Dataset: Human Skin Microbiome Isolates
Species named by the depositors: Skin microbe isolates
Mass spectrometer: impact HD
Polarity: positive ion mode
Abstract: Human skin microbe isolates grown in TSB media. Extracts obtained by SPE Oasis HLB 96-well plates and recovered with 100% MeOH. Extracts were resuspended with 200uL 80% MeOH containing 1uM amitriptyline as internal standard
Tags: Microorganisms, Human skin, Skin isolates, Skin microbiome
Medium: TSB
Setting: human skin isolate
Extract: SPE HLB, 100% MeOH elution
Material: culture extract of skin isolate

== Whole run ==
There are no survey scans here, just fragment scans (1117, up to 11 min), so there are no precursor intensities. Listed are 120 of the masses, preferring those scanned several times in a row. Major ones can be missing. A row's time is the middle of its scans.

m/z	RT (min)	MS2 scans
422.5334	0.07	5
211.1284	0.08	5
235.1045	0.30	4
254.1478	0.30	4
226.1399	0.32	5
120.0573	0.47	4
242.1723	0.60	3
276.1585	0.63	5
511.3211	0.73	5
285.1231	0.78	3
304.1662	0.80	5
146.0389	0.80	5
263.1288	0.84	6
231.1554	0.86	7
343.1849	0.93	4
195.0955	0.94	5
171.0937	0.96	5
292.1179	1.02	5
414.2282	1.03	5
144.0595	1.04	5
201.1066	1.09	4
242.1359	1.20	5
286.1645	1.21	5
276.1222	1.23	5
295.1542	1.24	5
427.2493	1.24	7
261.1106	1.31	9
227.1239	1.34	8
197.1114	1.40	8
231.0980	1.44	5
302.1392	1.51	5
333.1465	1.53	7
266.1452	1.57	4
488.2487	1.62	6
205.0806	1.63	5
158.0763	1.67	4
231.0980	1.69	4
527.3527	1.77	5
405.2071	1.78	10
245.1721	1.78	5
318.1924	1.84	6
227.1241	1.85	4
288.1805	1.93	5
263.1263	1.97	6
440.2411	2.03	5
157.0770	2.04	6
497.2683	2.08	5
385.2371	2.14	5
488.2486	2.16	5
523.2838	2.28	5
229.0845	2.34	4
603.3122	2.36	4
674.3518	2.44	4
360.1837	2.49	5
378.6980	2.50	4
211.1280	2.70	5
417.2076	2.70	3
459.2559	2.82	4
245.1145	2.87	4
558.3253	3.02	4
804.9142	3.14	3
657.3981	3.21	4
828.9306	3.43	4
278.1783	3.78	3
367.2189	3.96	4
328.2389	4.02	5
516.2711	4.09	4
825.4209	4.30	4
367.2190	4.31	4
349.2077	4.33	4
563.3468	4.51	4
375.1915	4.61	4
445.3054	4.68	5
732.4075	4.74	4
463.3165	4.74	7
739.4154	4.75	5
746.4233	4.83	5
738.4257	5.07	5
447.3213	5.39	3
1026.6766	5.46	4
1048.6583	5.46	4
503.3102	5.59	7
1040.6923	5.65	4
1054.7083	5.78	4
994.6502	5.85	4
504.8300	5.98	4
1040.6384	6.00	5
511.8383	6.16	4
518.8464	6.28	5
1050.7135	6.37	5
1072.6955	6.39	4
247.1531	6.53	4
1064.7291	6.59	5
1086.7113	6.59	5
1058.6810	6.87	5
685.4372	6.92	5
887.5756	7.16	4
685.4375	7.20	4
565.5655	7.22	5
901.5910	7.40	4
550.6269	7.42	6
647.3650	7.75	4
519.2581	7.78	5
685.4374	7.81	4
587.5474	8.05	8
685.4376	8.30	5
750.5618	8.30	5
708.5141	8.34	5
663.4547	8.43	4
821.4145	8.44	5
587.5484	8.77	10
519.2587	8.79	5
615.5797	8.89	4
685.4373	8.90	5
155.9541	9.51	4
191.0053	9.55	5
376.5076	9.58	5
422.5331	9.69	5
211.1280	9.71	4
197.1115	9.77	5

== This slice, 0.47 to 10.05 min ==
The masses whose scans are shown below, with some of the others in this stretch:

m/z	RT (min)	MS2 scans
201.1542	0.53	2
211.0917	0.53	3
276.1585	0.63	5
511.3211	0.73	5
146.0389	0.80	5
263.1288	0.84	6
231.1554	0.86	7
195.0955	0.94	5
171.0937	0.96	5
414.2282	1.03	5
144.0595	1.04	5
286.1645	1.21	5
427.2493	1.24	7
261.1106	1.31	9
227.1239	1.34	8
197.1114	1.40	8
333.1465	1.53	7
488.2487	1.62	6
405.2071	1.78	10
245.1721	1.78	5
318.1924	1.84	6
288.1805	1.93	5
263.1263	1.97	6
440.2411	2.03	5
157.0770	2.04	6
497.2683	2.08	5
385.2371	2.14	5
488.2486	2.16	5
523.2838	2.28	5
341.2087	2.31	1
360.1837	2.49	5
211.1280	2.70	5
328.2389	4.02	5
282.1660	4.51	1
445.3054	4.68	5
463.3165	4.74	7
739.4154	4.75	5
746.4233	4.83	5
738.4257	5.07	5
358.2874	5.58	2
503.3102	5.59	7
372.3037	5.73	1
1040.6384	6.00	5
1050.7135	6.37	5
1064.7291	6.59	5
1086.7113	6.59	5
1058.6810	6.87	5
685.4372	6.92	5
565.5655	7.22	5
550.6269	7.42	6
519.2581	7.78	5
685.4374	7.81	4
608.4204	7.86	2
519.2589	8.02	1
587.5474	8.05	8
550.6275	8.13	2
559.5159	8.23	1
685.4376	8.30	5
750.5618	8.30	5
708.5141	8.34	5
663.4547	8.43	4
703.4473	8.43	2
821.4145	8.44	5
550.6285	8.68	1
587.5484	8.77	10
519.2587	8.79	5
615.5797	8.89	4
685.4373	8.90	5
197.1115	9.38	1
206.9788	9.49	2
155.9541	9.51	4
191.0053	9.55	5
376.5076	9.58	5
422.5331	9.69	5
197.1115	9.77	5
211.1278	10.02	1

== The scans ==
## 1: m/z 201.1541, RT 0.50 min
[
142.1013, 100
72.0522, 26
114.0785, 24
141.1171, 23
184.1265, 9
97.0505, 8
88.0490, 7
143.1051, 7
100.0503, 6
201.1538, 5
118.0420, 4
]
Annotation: Formula: undetermined. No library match.

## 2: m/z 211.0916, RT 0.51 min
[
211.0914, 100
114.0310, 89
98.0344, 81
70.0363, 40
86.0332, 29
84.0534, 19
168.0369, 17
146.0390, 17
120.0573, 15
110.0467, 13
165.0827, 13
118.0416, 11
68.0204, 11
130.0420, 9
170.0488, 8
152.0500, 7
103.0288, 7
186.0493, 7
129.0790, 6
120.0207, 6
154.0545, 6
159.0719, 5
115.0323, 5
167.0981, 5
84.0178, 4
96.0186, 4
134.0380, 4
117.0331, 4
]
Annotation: Fragments with one fitting formula: 98.0344 C3H4N3O+. Formula: undetermined. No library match.

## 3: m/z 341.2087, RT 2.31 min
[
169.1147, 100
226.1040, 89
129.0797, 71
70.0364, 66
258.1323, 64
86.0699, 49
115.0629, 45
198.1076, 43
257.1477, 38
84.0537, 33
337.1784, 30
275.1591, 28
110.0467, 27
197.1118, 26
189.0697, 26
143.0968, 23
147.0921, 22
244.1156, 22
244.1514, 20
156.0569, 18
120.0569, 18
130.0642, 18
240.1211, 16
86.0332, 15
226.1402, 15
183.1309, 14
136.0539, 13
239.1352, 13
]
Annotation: Fragments with one fitting formula: 147.0921 C9H11N2+. Formula: undetermined. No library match.

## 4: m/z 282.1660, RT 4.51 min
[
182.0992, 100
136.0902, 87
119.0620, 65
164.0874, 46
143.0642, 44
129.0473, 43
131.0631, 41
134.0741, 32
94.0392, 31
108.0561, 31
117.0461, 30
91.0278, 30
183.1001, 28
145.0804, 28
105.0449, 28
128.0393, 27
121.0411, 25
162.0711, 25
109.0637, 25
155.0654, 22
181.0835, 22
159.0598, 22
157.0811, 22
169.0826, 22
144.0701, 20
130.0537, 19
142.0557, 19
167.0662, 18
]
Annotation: Formula: undetermined. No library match.

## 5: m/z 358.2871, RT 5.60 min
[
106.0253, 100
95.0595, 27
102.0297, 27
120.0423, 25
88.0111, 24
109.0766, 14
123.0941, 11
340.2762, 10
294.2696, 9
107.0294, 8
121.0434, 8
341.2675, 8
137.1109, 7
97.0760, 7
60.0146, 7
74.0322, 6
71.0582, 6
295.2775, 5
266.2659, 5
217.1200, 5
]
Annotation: Mass differences fit H2O to 340.2762. Fragments with one fitting formula: 97.0760 C5H9N2+. Formula: undetermined. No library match.

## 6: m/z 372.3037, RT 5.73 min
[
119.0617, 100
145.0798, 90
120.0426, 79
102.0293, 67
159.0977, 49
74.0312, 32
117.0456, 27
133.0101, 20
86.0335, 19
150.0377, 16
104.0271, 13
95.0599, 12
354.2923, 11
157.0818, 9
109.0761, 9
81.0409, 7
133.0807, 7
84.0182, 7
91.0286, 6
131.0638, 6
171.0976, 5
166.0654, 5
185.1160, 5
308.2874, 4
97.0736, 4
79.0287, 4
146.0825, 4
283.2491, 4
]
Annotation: Mass differences fit H2O to 354.2923. Fragments with one fitting formula: 109.0761 C6H9N2+, 95.0599 C5H7N2+, 91.0286 C5H3N2+. Formula: undetermined. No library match.

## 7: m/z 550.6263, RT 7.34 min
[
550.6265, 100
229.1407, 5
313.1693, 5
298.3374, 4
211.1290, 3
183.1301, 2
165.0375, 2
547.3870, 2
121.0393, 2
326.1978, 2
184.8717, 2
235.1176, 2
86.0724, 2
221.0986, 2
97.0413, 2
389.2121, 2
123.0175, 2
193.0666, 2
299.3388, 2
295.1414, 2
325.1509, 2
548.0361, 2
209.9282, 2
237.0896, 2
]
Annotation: Reads as inorganic or metal-containing ion. A better scan would help confirm this. Estimated probability 0.76.

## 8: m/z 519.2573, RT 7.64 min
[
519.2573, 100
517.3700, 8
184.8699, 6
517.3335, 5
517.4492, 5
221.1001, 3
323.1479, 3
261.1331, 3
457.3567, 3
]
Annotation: Ion formula probably C27H34F3N4O3+. A better scan would help confirm this.

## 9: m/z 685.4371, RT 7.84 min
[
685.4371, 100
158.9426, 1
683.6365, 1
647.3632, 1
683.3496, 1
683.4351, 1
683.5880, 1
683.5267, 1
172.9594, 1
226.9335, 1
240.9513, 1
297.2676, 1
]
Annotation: Ion formula C42H63NaO4P+; adduct and structure open. Another ion of the same compound would help confirm this.

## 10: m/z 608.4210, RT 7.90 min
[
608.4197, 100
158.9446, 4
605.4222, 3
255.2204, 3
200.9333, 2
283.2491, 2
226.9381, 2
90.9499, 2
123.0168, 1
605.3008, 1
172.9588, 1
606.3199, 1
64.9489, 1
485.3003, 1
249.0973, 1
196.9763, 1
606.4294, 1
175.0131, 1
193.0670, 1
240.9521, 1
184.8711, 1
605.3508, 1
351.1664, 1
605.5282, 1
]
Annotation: Ion formula probably C31H64NO6P2+. A better scan would help confirm this.

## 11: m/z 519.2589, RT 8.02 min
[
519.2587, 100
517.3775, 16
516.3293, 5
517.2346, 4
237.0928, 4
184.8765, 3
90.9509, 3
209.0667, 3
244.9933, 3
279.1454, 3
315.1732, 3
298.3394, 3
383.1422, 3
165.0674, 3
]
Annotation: Ion formula probably C26H40NaO9+. A better scan would help confirm this.

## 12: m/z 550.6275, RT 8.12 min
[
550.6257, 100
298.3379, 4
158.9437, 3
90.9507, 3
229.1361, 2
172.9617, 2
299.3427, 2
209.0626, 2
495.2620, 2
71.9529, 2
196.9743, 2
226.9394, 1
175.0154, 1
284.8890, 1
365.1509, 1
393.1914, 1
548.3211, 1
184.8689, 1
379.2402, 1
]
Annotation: Reads as inorganic or metal-containing ion. A better scan would help confirm this. Estimated probability 0.78.

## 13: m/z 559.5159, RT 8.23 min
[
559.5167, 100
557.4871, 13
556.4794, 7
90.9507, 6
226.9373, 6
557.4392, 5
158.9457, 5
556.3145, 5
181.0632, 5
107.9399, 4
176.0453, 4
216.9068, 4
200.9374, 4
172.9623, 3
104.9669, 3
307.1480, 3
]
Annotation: Reads as inorganic or metal-containing ion. A better scan would help confirm this. Estimated probability 0.78.

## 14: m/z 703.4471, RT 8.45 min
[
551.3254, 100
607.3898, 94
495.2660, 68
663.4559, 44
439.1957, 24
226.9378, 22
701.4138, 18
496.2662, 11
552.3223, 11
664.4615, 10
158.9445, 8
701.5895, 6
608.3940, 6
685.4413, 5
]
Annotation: Ion formula probably C42H65NaO5P+. Estimated probability 0.87.
Peaks: 158.9445: C2HNaO5P+; 495.2660: C30H40O4P+; 551.3254: C32H49NaO4P+ (C10H16O lost); 663.4559: C42H64O4P+ (HNaO lost)

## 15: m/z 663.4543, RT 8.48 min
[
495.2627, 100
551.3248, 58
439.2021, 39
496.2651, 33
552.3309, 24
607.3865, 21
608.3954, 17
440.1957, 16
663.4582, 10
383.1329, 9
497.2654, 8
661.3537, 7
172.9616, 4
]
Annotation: Ion formula C42H64O4P+; adduct and structure open. A better scan would help confirm this.

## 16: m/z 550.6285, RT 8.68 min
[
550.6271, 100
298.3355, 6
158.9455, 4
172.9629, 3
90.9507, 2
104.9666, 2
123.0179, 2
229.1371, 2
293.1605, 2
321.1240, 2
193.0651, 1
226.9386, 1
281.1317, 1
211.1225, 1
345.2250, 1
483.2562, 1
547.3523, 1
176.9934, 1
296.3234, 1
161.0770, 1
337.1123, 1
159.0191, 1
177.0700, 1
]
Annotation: Reads as inorganic or metal-containing ion. A better scan would help confirm this. Estimated probability 0.77.

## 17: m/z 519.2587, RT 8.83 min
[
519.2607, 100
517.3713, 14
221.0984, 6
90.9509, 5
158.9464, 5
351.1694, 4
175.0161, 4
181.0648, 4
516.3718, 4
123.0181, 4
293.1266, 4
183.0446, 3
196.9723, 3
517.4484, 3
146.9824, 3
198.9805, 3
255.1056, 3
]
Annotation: Ion formula probably C27H34F3N4O3+. A better scan would help confirm this.

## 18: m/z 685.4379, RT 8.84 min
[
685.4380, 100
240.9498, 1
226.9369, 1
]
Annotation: Ion formula probably C42H63NaO4P+. Another ion of the same compound would help confirm this.

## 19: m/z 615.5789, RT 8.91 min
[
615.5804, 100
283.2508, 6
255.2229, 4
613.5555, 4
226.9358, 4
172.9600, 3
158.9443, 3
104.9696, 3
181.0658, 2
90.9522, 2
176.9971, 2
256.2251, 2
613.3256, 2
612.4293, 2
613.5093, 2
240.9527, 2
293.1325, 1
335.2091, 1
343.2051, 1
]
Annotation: Reads as inorganic or metal-containing ion. Estimated probability 0.80.

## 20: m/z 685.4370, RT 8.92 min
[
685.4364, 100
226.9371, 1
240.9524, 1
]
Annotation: Ion formula probably C42H63NaO4P+. Another ion of the same compound would help confirm this.

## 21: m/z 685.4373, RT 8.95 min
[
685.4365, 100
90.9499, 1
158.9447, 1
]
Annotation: Ion formula probably C42H63NaO4P+. Another ion of the same compound would help confirm this.

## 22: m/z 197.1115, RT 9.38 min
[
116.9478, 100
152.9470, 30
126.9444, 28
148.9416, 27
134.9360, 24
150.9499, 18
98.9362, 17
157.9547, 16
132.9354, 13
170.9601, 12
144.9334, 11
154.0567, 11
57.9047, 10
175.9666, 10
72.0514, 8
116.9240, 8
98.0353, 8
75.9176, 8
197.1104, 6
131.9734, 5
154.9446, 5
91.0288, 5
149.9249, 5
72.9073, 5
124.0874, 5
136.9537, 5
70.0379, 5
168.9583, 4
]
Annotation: Formula: undetermined. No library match.

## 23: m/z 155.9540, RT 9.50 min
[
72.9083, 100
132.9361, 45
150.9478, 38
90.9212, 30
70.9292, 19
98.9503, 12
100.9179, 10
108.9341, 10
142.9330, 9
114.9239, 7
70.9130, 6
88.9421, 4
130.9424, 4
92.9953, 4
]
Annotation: Reads as inorganic or metal-containing ion. Estimated probability 0.80.

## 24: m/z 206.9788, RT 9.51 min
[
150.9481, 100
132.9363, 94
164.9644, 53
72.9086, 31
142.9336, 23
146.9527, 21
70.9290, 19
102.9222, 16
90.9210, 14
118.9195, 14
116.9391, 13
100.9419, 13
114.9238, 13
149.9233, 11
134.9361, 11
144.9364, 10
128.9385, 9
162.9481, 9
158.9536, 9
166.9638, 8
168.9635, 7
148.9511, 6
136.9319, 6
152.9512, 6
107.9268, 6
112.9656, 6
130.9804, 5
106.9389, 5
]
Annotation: Reads as inorganic or metal-containing ion. Estimated probability 0.80.

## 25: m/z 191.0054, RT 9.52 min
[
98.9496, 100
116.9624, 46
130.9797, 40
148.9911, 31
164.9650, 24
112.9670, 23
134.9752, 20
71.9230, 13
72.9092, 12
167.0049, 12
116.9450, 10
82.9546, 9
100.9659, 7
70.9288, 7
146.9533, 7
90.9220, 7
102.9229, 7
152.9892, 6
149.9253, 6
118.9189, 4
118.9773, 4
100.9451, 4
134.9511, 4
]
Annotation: Reads as inorganic or metal-containing ion. Estimated probability 0.80.

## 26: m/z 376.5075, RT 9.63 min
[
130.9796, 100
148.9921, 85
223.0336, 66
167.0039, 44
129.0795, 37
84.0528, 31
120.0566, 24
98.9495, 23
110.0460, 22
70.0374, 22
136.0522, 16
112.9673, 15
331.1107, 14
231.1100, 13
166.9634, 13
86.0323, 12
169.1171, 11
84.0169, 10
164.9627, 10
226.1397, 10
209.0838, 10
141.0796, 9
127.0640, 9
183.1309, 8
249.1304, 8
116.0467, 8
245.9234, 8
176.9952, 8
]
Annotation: Reads as inorganic or metal-containing ion. A better scan would help confirm this. Estimated probability 0.78.

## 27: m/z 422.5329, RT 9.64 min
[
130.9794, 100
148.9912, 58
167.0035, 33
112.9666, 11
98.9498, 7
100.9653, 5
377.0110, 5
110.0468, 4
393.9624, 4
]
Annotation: Reads as inorganic or metal-containing ion. Estimated probability 0.80.

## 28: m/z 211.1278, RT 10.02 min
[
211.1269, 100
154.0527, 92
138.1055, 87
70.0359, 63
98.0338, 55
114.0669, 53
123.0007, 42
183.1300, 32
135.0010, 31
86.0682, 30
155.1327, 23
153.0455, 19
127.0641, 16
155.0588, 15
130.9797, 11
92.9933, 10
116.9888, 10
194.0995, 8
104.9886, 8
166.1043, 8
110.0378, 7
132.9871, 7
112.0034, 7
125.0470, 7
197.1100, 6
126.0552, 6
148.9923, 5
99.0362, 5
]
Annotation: Formula: undetermined. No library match.

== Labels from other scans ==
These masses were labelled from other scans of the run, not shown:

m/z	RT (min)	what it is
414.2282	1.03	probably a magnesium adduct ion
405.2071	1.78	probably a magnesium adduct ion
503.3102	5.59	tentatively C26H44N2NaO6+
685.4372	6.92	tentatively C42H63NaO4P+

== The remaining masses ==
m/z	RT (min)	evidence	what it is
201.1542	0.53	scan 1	unknown
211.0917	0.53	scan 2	unknown
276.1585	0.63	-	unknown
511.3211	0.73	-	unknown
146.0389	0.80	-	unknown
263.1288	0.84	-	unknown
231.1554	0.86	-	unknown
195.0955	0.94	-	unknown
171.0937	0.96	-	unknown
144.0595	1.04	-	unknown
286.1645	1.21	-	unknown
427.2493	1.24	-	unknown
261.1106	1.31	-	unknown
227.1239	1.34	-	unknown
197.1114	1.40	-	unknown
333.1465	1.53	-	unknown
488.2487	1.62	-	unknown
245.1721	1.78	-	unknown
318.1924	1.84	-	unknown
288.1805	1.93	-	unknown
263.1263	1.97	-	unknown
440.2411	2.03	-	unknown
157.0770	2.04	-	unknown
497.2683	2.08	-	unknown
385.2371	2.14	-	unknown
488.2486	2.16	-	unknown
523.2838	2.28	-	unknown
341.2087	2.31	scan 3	unknown
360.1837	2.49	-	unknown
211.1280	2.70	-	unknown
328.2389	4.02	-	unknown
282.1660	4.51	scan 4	unknown
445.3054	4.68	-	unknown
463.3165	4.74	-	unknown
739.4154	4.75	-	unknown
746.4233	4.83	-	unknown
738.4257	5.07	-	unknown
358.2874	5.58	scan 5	unknown
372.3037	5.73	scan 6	unknown
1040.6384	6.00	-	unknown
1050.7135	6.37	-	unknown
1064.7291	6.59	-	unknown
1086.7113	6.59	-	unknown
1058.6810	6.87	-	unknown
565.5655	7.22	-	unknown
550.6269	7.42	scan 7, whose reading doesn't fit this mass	unknown
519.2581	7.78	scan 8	tentatively C27H34F3N4O3+
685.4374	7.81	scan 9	probably C42H63NaO4P+
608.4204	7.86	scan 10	tentatively C31H64NO6P2+
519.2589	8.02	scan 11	tentatively C26H40NaO9+
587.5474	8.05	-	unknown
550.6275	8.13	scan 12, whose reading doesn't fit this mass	unknown
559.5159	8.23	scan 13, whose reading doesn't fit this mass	unknown
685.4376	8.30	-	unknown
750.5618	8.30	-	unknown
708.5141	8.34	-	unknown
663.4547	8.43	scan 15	probably C42H64O4P+
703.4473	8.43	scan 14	tentatively C42H65NaO5P+
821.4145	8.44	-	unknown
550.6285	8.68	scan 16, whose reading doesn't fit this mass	unknown
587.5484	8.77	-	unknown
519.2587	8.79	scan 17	tentatively C27H34F3N4O3+
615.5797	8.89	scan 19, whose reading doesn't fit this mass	unknown
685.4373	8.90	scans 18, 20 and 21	tentatively C42H63NaO4P+
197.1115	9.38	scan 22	unknown
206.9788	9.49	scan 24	probably an inorganic or metal-containing ion
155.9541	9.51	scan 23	probably an inorganic or metal-containing ion
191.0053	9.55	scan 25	probably an inorganic or metal-containing ion
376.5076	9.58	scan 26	probably an inorganic or metal-containing ion
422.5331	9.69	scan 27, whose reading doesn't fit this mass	unknown
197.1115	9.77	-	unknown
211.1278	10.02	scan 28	unknown